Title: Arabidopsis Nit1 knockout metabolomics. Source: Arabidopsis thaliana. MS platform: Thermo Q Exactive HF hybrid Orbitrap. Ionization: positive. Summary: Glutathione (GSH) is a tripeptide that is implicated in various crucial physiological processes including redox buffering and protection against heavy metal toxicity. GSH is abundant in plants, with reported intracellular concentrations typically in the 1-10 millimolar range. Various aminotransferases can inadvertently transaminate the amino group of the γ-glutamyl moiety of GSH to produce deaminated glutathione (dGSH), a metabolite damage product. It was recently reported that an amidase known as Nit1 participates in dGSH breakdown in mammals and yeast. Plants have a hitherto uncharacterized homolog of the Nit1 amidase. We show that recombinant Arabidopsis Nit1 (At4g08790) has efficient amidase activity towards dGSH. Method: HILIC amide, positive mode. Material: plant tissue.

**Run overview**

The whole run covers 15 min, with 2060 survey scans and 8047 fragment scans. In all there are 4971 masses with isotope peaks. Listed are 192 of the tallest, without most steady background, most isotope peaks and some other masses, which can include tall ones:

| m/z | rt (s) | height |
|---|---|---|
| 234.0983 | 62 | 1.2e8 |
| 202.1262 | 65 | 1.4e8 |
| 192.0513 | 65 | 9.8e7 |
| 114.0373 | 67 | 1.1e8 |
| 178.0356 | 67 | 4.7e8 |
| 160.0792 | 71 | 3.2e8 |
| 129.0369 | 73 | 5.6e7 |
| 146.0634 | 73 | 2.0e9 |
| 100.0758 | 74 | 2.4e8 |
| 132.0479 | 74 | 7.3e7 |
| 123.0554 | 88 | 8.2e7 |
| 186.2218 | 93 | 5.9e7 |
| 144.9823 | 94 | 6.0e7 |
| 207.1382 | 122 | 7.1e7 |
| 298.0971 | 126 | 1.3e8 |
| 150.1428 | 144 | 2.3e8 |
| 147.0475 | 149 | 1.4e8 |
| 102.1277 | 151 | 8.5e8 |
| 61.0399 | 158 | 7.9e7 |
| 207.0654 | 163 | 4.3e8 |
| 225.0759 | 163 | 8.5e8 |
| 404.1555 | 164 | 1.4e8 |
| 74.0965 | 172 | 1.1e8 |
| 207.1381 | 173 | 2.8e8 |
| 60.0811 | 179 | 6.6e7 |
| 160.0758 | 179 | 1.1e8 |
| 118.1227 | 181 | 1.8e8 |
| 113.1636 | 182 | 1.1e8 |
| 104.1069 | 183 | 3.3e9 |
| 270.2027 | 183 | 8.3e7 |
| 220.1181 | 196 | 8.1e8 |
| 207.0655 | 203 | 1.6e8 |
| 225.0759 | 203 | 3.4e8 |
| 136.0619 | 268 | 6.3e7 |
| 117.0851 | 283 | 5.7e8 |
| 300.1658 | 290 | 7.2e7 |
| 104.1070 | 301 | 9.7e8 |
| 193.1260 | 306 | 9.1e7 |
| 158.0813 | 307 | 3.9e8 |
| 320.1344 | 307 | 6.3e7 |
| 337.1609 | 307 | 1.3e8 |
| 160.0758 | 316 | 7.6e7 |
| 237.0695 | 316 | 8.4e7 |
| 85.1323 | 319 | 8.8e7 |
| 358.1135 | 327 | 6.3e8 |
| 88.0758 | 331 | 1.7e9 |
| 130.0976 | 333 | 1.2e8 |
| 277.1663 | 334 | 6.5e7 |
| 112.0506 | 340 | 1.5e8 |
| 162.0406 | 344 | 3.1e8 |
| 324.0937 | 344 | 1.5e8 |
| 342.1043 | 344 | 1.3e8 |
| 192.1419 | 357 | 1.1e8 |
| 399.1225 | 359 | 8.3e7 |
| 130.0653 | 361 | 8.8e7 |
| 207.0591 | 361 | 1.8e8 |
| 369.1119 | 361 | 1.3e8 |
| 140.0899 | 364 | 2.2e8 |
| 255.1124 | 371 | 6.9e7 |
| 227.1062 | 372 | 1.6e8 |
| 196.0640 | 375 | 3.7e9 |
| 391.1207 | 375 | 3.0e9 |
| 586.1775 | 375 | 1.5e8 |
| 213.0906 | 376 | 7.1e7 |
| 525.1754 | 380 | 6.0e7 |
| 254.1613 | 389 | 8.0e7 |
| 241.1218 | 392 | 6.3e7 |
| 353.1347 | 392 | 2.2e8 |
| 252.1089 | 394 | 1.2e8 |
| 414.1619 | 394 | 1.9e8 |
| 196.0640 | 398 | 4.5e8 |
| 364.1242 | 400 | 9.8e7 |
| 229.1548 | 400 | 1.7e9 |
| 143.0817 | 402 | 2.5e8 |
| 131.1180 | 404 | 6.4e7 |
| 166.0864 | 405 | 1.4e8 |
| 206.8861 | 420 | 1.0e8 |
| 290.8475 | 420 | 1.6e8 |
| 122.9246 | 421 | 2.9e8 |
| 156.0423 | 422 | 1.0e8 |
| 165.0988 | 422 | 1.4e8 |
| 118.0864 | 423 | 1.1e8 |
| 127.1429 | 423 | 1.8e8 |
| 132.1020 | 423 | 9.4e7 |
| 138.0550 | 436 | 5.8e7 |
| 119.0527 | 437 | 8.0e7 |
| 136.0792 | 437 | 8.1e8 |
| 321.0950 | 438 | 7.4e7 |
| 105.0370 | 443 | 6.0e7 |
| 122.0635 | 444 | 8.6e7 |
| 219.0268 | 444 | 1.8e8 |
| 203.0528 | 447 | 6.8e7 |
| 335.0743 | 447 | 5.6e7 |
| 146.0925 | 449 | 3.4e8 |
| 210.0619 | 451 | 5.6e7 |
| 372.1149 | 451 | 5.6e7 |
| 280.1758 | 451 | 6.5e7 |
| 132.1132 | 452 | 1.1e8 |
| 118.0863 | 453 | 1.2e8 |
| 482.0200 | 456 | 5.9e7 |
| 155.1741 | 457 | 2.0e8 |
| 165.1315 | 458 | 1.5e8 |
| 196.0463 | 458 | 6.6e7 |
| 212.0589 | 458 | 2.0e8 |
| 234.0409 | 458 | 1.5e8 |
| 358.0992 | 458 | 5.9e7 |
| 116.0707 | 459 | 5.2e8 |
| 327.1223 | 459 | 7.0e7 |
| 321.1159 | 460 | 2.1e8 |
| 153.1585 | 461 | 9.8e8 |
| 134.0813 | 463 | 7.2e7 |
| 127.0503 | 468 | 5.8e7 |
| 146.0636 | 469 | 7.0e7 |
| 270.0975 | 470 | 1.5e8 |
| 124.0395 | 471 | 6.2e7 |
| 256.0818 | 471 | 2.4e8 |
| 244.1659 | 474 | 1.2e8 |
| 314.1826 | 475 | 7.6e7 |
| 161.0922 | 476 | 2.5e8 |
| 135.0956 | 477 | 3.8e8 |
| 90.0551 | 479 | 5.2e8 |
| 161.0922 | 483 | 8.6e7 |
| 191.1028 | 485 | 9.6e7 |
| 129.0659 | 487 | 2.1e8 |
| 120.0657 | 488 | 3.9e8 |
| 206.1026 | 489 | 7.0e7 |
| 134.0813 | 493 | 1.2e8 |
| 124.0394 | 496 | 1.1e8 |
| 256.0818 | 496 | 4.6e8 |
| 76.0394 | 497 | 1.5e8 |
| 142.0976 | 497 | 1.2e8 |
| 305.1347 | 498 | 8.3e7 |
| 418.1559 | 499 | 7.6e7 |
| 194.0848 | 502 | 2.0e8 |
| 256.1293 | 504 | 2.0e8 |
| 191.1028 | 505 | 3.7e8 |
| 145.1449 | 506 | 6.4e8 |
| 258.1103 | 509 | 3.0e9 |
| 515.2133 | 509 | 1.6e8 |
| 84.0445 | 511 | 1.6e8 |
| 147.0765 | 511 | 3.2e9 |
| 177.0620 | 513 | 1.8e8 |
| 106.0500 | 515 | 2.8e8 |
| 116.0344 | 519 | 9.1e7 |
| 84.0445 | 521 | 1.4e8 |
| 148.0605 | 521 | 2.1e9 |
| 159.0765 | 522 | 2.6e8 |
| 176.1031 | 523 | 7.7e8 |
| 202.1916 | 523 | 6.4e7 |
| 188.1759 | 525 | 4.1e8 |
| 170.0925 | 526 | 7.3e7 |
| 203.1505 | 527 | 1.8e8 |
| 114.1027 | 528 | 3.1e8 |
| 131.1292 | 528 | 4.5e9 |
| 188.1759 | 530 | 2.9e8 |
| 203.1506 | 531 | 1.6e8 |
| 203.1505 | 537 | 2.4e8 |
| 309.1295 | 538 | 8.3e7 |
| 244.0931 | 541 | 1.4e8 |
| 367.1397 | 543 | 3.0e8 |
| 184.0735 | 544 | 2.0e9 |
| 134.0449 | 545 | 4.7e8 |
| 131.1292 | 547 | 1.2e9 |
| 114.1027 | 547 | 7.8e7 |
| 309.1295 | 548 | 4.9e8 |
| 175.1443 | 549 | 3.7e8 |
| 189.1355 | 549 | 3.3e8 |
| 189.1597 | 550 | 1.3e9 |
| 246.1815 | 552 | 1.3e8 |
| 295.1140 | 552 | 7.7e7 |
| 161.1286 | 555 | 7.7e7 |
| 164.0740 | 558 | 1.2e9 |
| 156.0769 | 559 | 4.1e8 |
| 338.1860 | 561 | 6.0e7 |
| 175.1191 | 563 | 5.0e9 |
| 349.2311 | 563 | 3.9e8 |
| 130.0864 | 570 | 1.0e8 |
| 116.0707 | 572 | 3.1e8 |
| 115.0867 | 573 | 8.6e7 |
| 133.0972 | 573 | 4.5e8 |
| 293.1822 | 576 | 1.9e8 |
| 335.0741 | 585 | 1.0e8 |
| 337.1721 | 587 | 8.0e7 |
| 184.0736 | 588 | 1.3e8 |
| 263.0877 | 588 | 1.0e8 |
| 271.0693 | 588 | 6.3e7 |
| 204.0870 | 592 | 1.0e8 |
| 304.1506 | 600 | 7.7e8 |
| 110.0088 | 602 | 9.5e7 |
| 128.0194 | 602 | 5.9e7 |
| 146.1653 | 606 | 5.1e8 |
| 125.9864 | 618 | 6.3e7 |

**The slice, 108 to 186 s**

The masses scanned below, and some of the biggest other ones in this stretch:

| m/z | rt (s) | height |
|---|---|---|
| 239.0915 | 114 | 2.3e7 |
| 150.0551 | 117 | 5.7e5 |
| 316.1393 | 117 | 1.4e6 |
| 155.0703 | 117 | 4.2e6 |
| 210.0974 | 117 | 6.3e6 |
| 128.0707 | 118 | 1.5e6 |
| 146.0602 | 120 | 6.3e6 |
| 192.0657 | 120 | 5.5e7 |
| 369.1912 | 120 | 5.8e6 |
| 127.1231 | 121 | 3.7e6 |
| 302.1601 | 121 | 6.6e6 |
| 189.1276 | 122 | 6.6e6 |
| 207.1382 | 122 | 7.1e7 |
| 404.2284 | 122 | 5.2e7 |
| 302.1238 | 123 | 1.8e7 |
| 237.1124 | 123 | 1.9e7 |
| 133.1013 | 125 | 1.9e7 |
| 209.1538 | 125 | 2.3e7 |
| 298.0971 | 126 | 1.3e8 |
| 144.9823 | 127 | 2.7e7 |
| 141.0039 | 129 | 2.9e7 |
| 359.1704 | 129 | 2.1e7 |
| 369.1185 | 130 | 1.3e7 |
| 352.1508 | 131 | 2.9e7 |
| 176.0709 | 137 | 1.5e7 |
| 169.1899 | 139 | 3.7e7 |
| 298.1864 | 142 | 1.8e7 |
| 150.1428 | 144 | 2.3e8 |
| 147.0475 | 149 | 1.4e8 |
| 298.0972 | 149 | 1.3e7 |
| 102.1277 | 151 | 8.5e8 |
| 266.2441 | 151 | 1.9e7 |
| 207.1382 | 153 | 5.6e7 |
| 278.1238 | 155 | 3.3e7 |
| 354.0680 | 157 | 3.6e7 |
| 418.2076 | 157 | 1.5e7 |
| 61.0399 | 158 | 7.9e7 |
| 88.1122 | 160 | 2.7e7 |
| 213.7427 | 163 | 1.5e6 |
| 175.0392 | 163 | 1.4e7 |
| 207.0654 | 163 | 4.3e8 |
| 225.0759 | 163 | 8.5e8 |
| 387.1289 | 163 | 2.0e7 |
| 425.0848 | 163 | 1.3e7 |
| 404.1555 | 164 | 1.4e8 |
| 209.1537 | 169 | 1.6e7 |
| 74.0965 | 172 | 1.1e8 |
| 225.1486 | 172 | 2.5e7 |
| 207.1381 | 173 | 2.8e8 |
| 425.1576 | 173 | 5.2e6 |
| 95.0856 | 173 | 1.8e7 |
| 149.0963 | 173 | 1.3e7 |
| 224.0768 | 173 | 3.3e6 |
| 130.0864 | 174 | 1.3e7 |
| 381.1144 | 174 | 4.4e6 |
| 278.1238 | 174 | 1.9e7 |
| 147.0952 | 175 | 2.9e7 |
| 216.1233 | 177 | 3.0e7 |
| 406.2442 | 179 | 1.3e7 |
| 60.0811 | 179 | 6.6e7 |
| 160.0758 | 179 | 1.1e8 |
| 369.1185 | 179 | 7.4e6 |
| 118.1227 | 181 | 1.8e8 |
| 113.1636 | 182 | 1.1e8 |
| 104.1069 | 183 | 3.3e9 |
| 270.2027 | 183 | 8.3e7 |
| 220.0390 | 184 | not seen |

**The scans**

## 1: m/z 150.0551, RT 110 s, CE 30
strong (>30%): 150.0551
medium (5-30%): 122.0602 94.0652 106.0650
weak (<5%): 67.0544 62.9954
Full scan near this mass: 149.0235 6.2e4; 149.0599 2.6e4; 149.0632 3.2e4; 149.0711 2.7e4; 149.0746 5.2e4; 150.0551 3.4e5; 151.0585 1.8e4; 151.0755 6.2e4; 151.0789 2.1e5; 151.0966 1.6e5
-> Ion formula C8H8NO2+; adduct and structure open.
Annotated peaks: 67.0544 C5H7+ (C3HNO2 lost); 94.0652 C6H8N+ (C2O2 lost); 106.0650 C7H8N+ (CO2 lost); 122.0602 C7H8NO+ (CO lost); 150.0551 C8H8NO2+ precursor

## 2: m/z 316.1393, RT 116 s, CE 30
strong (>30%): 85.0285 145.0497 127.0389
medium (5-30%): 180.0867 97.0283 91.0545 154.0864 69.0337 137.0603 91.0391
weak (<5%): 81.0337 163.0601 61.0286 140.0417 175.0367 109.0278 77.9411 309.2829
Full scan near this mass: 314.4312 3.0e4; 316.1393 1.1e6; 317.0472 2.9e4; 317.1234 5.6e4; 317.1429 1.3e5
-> Ion formula C14H22NO7+; adduct and structure open.
Annotated peaks: 69.0337 C4H5O+; 81.0337 C5H5O+; 85.0285 C4H5O2+; 91.0391 C3H7O3+; 91.0545 C7H7+; 97.0283 C5H5O2+; 127.0389 C6H7O3+; 137.0603 C8H9O2+; 145.0497 C6H9O4+; 154.0864 C8H12NO2+; 180.0867 C6H14NO5+

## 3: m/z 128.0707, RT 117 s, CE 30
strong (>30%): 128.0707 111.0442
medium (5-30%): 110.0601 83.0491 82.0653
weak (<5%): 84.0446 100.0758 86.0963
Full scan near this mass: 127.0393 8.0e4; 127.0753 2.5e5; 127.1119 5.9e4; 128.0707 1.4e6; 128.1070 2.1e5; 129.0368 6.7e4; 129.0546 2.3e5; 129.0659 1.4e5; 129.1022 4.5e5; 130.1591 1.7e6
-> Ion formula C6H10NO2+; adduct and structure open.
Annotated peaks: 82.0653 C5H8N+ (CH2O2 lost); 83.0491 C5H7O+ (CH3NO lost); 84.0446 C4H6NO+ (C2H4O lost); 100.0758 C5H10NO+ (CO lost); 110.0601 C6H8NO+ (H2O lost); 111.0442 C6H7O2+ (NH3 lost); 128.0707 C6H10NO2+ precursor

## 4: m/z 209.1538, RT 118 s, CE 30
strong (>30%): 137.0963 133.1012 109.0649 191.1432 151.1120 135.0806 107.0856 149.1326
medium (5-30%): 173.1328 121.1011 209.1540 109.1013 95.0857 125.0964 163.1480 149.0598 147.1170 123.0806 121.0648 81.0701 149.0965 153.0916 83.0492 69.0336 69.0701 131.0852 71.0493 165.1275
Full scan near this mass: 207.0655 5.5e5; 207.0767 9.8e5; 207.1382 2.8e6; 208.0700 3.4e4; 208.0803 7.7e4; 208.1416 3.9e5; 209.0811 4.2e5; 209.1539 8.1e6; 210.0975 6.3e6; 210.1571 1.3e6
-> Ion formula C13H21O2+; adduct and structure open.
Annotated peaks: 69.0336 C4H5O+; 69.0701 C5H9+; 71.0493 C4H7O+; 81.0701 C6H9+; 83.0492 C5H7O+; 95.0857 C7H11+; 107.0856 C8H11+; 109.0649 C7H9O+; 109.1013 C8H13+; 121.0648 C8H9O+ (C5H12O lost); 121.1011 C9H13+ (C4H8O2 lost); 123.0806 C8H11O+ (C5H10O lost); 125.0964 C8H13O+ (C5H8O lost); 131.0852 C10H11+; 133.1012 C10H13+ (C3H8O2 lost); 135.0806 C9H11O+ (C4H10O lost); 137.0963 C9H13O+ (C4H8O lost); 147.1170 C11H15+ (C2H6O2 lost); 149.0965 C10H13O+ (C3H8O lost); 149.1326 C11H17+ (C2H4O2 lost); 151.1120 C10H15O+ (C3H6O lost); 153.0916 C9H13O2+ (C4H8 lost); 163.1480 C12H19+ (CH2O2 lost); 165.1275 C11H17O+ (C2H4O lost); 173.1328 C13H17+ (2 H2O lost); 191.1432 C13H19O+ (H2O lost); 209.1540 C13H21O2+ precursor

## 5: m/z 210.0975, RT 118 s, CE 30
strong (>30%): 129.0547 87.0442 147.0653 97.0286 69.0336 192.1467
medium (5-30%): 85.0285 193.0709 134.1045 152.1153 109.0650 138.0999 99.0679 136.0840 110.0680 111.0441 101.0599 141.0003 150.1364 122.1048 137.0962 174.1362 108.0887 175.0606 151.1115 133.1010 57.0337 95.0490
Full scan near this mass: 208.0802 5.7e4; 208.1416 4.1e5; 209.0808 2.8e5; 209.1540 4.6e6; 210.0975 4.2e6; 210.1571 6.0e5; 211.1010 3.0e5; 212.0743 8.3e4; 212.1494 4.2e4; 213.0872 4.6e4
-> Likely formula C7H12O6 ([M+NH4]+, ion C7H16NO6+).
Annotated peaks: 57.0337 C3H5O+; 69.0336 C4H5O+; 85.0285 C4H5O2+; 87.0442 C4H7O2+; 95.0490 C6H7O+; 97.0286 C5H5O2+; 101.0599 C5H9O2+; 111.0441 C6H7O2+; 129.0547 C6H9O3+; 147.0653 C6H11O4+ (CH5NO2 lost); 175.0606 C7H11O5+ (H2O + NH3 lost); 193.0709 C7H13O6+ (NH3 lost)

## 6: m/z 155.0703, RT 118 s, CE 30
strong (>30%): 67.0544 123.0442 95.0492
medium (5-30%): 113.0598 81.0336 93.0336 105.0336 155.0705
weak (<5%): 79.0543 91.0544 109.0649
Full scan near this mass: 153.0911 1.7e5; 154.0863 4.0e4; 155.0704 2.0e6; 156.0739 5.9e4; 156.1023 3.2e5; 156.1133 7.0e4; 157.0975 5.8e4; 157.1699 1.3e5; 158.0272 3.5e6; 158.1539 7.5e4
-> Level 3: related to the [M+H-H2O]+ ion of Vanylglycol, COc1cc(C(O)CO)ccc1O, with -C (-12.0000 Da). 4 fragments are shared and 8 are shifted. Ion formula C8H11O3+. The formula is firmer than the structure.
Annotated peaks: 67.0544 C5H7+ (C3H4O3 lost); 79.0543 C6H7+ (C2H4O3 lost); 81.0336 C5H5O+ (C3H6O2 lost); 91.0544 C7H7+ (CH2O2 + H2O lost); 93.0336 C6H5O+ (C2H6O2 lost); 95.0492 C6H7O+ (C2H4O2 lost); 109.0649 C7H9O+ (CH2O2 lost); 113.0598 C6H9O2+ (C2H2O lost); 123.0442 C7H7O2+ (CH4O lost); 155.0705 C8H11O3+ precursor

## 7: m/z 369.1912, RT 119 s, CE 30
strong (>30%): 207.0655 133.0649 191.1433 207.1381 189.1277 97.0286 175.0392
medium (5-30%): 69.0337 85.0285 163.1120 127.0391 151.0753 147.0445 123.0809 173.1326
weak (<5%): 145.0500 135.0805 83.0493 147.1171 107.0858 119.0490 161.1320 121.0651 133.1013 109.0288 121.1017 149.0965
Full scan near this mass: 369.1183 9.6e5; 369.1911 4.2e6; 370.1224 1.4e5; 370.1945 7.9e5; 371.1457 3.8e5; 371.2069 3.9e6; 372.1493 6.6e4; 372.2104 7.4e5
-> Ion formula probably C19H29O7+.
Annotated peaks: 69.0337 C4H5O+; 83.0493 C5H7O+; 85.0285 C4H5O2+; 97.0286 C5H5O2+; 107.0858 C8H11+; 119.0490 C8H7O+; 123.0809 C8H11O+; 127.0391 C6H7O3+; 133.0649 C9H9O+; 135.0805 C9H11O+; 145.0500 C6H9O4+; 147.0445 C9H7O2+; 147.1171 C11H15+; 151.0753 C9H11O2+; 163.1120 C11H15O+; 173.1326 C13H17+; 175.0392 C10H7O3+; 189.1277 C13H17O+; 191.1433 C13H19O+; 207.0655 C11H11O4+; 207.1381 C13H19O2+

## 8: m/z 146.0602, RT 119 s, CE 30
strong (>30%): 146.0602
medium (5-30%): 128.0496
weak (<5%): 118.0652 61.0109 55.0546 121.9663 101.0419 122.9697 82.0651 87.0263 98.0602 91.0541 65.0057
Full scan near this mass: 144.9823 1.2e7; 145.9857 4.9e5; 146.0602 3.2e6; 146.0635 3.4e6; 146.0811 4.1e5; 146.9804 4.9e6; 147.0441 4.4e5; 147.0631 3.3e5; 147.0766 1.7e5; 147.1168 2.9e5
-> Ion formula C9H8NO+; adduct and structure open.
Annotated peaks: 91.0541 C7H7+ (C2HNO lost); 118.0652 C8H8N+ (CO lost); 128.0496 C9H6N+ (H2O lost); 146.0602 C9H8NO+ precursor

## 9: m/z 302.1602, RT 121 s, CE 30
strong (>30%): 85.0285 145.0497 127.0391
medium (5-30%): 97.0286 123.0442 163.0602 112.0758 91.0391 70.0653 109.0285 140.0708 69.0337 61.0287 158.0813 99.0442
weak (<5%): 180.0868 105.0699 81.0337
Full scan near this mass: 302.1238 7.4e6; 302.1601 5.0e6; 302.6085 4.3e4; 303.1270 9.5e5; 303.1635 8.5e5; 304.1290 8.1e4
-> Phenylethyl 2-Glucoside, OCC1OC(OCCc2ccccc2)C(O)C(O)C1O or a close isomer (C14H20O6, [M+NH4]+). Class: Organooxygen compounds.
Annotated peaks: 61.0287 C2H5O2+; 69.0337 C4H5O+; 85.0285 C4H5O2+; 91.0391 C3H7O3+; 97.0286 C5H5O2+; 99.0442 C5H7O2+; 109.0285 C6H5O2+; 123.0442 C7H7O2+; 127.0391 C6H7O3+; 145.0497 C6H9O4+; 158.0813 C7H12NO3+; 163.0602 C6H11O5+; 180.0868 C6H14NO5+

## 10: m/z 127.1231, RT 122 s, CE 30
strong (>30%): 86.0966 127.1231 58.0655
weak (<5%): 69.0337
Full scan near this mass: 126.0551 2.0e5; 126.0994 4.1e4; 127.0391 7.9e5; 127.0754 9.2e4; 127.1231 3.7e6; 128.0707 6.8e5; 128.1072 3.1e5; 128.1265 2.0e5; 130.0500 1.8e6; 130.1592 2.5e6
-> Ion formula C7H15N2+; adduct and structure open.
Annotated peaks: 58.0655 C3H8N+ (C4H7N lost); 86.0966 C5H12N+ (C2H3N lost); 127.1231 C7H15N2+ precursor

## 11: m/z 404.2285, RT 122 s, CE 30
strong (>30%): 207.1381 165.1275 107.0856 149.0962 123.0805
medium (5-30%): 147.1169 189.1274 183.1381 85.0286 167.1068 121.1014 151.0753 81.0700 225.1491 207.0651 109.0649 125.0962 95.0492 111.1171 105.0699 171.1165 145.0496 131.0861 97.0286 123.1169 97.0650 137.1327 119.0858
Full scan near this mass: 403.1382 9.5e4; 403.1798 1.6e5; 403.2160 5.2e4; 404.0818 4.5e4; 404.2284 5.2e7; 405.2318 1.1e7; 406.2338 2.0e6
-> Likely formula C19H30O8 ([M+NH4]+, ion C19H34NO8+).
Annotated peaks: 81.0700 C6H9+; 85.0286 C4H5O2+; 95.0492 C6H7O+; 97.0286 C5H5O2+; 97.0650 C6H9O+; 105.0699 C8H9+; 107.0856 C8H11+; 109.0649 C7H9O+; 111.1171 C8H15+; 119.0858 C9H11+; 121.1014 C9H13+; 123.0805 C8H11O+; 123.1169 C9H15+; 125.0962 C8H13O+; 131.0861 C10H11+; 137.1327 C10H17+; 145.0496 C6H9O4+; 147.1169 C11H15+; 149.0962 C10H13O+; 151.0753 C9H11O2+; 165.1275 C11H17O+; 167.1068 C10H15O2+; 171.1165 C13H15+; 183.1381 C11H19O2+; 189.1274 C13H17O+; 207.0651 C11H11O4+; 207.1381 C13H19O2+; 225.1491 C13H21O3+

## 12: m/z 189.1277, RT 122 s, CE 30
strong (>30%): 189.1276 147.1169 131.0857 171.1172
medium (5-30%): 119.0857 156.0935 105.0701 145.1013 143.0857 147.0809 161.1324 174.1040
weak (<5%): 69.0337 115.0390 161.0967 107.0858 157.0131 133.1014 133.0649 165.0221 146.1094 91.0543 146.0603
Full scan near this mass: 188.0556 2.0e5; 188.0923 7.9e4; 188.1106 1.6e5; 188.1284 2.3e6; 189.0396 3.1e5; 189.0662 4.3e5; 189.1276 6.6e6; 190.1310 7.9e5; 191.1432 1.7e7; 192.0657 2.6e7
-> Ion formula C13H17O+; adduct and structure open. May be an in-source fragment.
Annotated peaks: 69.0337 C4H5O+; 105.0701 C8H9+ (C5H8O lost); 107.0858 C8H11+ (C5H6O lost); 119.0857 C9H11+ (C4H6O lost); 131.0857 C10H11+ (C3H6O lost); 133.0649 C9H9O+ (C4H8 lost); 133.1014 C10H13+ (C3H4O lost); 143.0857 C11H11+ (C2H6O lost); 145.1013 C11H13+ (C2H4O lost); 147.0809 C10H11O+ (C3H6 lost); 147.1169 C11H15+ (C2H2O lost); 156.0935 C12H12+•; 161.0967 C11H13O+ (C2H4 lost); 161.1324 C12H17+ (CO lost); 171.1172 C13H15+ (H2O lost); 189.1276 C13H17O+ precursor

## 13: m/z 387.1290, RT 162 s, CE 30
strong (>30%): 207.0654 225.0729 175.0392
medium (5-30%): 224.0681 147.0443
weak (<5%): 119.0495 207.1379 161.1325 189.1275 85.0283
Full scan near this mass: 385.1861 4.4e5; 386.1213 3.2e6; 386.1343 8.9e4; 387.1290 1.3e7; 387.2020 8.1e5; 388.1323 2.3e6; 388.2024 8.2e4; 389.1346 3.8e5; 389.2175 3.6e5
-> [M+H]+ of C17H22O10; a weak lead is Sinapoylhexoside, COc1cc(C=CC(=O)OC2OC(CO)C(O)C(O)C2O)cc(OC)c1O or something close to it.
Candidates for C17H22O10 [M+H]+, with the chance of each: 25% Sinapoylhexoside, COc1cc(C=CC(=O)OC2OC(CO)C(O)C(O)C2O)cc(OC)c1O; 5% Sinapic acid O-glucoside, COc1cc(C=CC(=O)O)cc(OC)c1OC1OC(CO)C(O)C(O)C1O; 70% none of these
Annotated peaks: 119.0495 C8H7O+; 147.0443 C9H7O2+; 161.1325 C12H17+; 175.0392 C10H7O3+; 189.1275 C13H17O+; 207.0654 C11H11O4+; 207.1379 C13H19O2+; 224.0681 C11H12O5+•

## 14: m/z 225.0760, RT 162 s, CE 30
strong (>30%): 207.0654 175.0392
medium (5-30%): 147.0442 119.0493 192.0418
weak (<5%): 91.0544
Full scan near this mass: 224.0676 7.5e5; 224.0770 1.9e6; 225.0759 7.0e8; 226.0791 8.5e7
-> C11H12O5, seen as [M+H]+. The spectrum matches Sinapic acid, COc1cc(C=CC(=O)O)cc(OC)c1O (MSI level 2). A positional isomer or stereoisomer could give the same spectrum.
Annotated peaks: 91.0544 C7H7+ benzyl/tropylium; 119.0493 C8H7O+; 147.0442 C9H7O2+ coumaroyl acylium; 175.0392 C10H7O3+; 192.0418 C10H8O4+•; 207.0654 C11H11O4+ (H2O lost)

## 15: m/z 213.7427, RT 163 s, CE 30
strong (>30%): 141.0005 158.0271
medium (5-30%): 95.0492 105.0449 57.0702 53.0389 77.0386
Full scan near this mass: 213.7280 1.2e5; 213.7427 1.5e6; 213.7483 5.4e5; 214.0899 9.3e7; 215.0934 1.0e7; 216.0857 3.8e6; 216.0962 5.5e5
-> Unknown. The spectrum may be mixed.

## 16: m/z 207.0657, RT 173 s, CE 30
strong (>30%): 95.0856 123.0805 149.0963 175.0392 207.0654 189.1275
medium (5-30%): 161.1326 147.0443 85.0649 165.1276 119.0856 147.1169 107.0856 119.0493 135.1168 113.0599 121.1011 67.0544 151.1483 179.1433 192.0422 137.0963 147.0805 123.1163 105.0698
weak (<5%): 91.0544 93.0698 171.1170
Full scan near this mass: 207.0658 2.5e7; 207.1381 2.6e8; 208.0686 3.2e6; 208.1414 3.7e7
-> Appears at about the same time as scan 14, and together they fit one molecule, C11H12O5, as [M+H]+ there and [M+H-H2O]+ here. The ion is then C11H11O4+.

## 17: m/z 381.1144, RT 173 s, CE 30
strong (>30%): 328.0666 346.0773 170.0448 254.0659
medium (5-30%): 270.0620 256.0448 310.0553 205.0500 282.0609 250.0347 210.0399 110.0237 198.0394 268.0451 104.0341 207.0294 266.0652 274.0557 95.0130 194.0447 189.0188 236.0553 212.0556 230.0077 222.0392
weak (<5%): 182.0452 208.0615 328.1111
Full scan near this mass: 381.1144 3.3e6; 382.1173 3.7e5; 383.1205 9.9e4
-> Likely formula C13H17NO11 ([M+NH4]+, ion C13H21N2O11+).
Annotated peaks: 95.0130 C5H3O2+; 104.0341 C3H6NO3+; 110.0237 C5H4NO2+; 170.0448 C7H8NO4+; 194.0447 C9H8NO4+; 198.0394 C8H8NO5+; 205.0500 C11H9O4+; 207.0294 C10H7O5+; 212.0556 C9H10NO5+; 222.0392 C10H8NO5+; 236.0553 C11H10NO5+; 250.0347 C11H8NO6+; 254.0659 C11H12NO6+; 256.0448 C10H10NO7+; 268.0451 C11H10NO7+; 270.0620 C11H12NO7+; 274.0557 C10H12NO8+; 282.0609 C12H12NO7+; 310.0553 C13H12NO8+; 328.0666 C13H14NO9+ (2 H2O + NH3 lost); 346.0773 C13H16NO10+ (H2O + NH3 lost)

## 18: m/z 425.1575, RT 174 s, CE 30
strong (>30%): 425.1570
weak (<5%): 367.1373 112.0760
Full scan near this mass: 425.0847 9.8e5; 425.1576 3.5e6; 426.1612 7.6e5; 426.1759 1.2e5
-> Ion formula C19H30KO8+; adduct and structure open. Another ion of the same compound would help confirm this.

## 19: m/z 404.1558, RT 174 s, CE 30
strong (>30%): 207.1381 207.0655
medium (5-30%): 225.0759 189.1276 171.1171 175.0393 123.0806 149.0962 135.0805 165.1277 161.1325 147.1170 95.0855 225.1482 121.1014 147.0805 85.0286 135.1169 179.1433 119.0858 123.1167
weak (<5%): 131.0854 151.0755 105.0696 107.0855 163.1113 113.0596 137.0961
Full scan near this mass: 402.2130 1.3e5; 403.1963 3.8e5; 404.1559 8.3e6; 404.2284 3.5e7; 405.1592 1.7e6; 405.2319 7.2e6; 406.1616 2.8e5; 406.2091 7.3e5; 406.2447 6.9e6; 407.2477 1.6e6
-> This mass peaks at the same time as that of scan 13, and together they fit one molecule, C17H22O10, as [M+H]+ there and [M+NH4]+ here. Going by this scan only: [M+NH4]+ of C17H22O10; a weak lead is Sinapic acid O-glucoside, COc1cc(C=CC(=O)O)cc(OC)c1OC1OC(CO)C(O)C(O)C1O or something close to it. The spectrum may be mixed.
Candidates for C17H22O10 [M+NH4]+, with the chance of each: 38% Sinapic acid O-glucoside, COc1cc(C=CC(=O)O)cc(OC)c1OC1OC(CO)C(O)C(O)C1O; 17% Sinapoylhexoside, COc1cc(C=CC(=O)OC2OC(CO)C(O)C(O)C2O)cc(OC)c1O; 45% none of these
Annotated peaks: 85.0286 C4H5O2+; 95.0855 C7H11+; 119.0858 C9H11+; 121.1014 C9H13+; 123.0806 C8H11O+; 123.1167 C9H15+; 131.0854 C10H11+; 135.0805 C9H11O+; 135.1169 C10H15+; 147.0805 C10H11O+; 147.1170 C11H15+; 149.0962 C10H13O+; 161.1325 C12H17+; 165.1277 C11H17O+; 171.1171 C13H15+; 175.0393 C10H7O3+; 179.1433 C12H19O+; 189.1276 C13H17O+; 207.0655 C11H11O4+; 207.1381 C13H19O2+; 225.0759 C11H13O5+; 225.1482 C13H21O3+

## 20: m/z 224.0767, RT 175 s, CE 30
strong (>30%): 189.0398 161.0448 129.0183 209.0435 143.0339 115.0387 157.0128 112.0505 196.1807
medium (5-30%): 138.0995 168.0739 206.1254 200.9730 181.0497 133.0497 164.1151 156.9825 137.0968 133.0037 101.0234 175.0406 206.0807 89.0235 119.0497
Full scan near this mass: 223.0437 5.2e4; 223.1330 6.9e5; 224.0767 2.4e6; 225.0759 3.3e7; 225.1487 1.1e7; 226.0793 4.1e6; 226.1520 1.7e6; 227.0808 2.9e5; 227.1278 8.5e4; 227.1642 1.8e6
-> Mass differences fit H2O + NH3 to 189.0398. By mass alone: 161.0448 C6H9O5+, 133.0497 C5H9O4+, 115.0387 C5H7O3+, 112.0505 C4H6N3O+, 101.0234 C4H5O3+, 89.0235 C3H5O3+.

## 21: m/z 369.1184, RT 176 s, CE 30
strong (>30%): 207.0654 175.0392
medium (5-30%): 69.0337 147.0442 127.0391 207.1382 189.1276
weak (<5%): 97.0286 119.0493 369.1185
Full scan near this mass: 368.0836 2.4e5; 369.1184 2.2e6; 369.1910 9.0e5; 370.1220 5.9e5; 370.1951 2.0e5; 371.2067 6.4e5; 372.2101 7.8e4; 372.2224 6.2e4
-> [M+H-H2O]+ of C17H22O10; a weak lead is Sinapoylhexoside, COc1cc(C=CC(=O)OC2OC(CO)C(O)C(O)C2O)cc(OC)c1O or something close to it. Class: Cinnamic acids and derivatives.
Candidates for C17H22O10 [M+H-H2O]+, with the chance of each: 28% Sinapoylhexoside, COc1cc(C=CC(=O)OC2OC(CO)C(O)C(O)C2O)cc(OC)c1O; 7% COc1cc(C=CC(=O)OC(C=O)C(O)C(O)C(O)CO)cc(OC)c1O; 3% COc1cc(C=CC(=O)OC2C(O)OC(CO)C(O)C2O)cc(OC)c1O (in silico); 62% none of these
Annotated peaks: 69.0337 C4H5O+; 97.0286 C5H5O2+; 127.0391 C6H7O3+; 147.0442 C9H7O2+; 175.0392 C10H7O3+; 189.1276 C13H17O+; 207.0654 C11H11O4+; 207.1382 C13H19O2+; 369.1185 C17H21O9+ precursor

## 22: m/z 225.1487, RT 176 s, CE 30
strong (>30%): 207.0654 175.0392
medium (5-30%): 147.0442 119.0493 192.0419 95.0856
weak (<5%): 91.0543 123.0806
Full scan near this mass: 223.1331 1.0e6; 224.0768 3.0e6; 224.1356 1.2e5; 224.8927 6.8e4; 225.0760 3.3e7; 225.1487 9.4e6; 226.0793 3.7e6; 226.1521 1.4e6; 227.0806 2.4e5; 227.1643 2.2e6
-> Ion formula C13H21O3+; adduct and structure open. Another ion of the same compound would help confirm this. Much of the strong signal is not assigned to this ion. The spectrum may be mixed.

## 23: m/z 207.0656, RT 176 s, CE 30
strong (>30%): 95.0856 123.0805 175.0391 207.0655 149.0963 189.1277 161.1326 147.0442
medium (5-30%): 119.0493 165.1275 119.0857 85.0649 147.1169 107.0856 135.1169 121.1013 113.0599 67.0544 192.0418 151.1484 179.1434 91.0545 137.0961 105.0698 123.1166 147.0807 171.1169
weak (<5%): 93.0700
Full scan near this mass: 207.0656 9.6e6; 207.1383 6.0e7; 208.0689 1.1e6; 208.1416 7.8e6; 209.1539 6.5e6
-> This mass peaks at the same time as that of scan 14, and together they fit one molecule, C11H12O5, as [M+H]+ there and [M+H-H2O]+ here. That would make the ion C11H11O4+.

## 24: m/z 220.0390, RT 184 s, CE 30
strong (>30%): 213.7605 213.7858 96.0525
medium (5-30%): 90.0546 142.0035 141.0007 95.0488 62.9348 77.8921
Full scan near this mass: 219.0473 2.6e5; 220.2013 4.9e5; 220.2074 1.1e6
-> By mass alone: 90.0546 C3H8NO2+.

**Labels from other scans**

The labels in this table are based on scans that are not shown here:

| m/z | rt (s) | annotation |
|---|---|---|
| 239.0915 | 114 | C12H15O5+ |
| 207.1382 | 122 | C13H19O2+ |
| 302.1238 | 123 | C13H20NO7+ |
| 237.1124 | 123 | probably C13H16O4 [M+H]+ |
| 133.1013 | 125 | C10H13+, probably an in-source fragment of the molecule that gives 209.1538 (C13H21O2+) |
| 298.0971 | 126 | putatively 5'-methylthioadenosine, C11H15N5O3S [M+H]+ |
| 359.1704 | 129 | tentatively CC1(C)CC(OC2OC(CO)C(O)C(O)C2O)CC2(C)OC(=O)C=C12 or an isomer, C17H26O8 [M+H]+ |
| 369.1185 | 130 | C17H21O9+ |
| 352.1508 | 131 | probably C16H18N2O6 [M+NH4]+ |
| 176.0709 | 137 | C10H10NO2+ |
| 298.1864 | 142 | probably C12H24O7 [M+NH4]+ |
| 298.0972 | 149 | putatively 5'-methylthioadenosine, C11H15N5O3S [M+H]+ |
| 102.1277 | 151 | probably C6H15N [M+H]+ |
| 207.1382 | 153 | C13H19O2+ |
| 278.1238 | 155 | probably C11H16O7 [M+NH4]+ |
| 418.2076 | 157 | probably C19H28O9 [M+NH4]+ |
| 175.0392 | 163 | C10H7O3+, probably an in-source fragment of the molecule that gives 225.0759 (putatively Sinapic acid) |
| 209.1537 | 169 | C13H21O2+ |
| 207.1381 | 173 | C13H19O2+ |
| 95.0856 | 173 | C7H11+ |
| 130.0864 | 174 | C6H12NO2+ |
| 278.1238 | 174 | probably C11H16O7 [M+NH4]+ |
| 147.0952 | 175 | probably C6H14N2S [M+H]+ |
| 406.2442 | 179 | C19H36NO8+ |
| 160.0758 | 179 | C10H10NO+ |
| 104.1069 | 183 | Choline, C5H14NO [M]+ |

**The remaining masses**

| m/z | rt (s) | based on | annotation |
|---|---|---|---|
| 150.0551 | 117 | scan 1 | C8H8NO2+ |
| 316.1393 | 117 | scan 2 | C14H22NO7+ |
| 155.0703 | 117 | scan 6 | C8H11O3+ |
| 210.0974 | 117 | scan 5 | probably C7H12O6 [M+NH4]+ |
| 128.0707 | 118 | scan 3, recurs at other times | C6H10NO2+ (perhaps background, or a peak's tail) |
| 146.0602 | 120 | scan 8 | C9H8NO+ |
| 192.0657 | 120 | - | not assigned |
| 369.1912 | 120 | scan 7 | tentatively C19H29O7+ |
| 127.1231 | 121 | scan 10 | C7H15N2+ |
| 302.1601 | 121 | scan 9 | Phenylethyl 2-Glucoside or an isomer, C14H20O6 [M+NH4]+ |
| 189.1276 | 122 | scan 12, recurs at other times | C13H17O+ (perhaps background, or a peak's tail) |
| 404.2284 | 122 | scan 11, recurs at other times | probably C19H30O8 [M+NH4]+ (perhaps background, or a peak's tail) |
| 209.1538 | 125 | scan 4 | C13H21O2+ |
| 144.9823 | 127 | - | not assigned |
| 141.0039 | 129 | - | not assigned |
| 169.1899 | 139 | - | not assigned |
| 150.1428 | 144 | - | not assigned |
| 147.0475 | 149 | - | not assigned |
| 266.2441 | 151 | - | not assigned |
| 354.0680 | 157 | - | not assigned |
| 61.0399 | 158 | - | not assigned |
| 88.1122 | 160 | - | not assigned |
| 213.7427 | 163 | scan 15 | not assigned |
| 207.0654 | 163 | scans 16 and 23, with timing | probably [M+H-H2O]+ of the molecule that gives 225.0759 (putatively Sinapic acid) |
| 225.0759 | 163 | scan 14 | putatively Sinapic acid, C11H12O5 [M+H]+ |
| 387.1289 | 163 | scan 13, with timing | tentatively Sinapoylhexoside or an isomer, C17H22O10 [M+H]+, though it may just be [M+H]+ of the molecule that gives 404.1555 (tentatively Sinapic acid O-glucoside or an isomer) |
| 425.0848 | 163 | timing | probably [M+K]+ of the molecule that gives 404.1555 (tentatively Sinapic acid O-glucoside or an isomer) |
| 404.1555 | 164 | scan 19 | tentatively Sinapic acid O-glucoside or an isomer, C17H22O10 [M+NH4]+ (the spectrum may be mixed) |
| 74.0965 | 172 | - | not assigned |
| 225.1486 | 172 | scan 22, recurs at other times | probably C13H21O3+ (the spectrum may be mixed) (perhaps background, or a peak's tail) |
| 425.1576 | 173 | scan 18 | probably C19H30KO8+ |
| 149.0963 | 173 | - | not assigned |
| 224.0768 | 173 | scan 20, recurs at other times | not assigned (perhaps background, or a peak's tail) |
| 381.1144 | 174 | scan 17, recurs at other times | probably C13H17NO11 [M+NH4]+ (perhaps background, or a peak's tail) |
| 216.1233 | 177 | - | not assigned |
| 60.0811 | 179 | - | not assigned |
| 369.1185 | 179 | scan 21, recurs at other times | tentatively Sinapoylhexoside or an isomer, C17H22O10 [M+H-H2O]+ (perhaps background, or a peak's tail) |
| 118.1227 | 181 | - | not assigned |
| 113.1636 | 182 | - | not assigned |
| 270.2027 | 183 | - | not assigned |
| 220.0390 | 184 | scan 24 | not assigned |

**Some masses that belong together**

- At 163 s, 3 masses probably come from one molecule, putatively Sinapic acid (C11H12O5): 225.0759 [M+H]+, 207.0654 [M+H-H2O]+ and 175.0392 fragment.
- At 164 s, 2 masses probably come from one molecule, tentatively Sinapic acid O-glucoside or an isomer (C17H22O10): 404.1555 [M+NH4]+ and 425.0848 [M+K]+.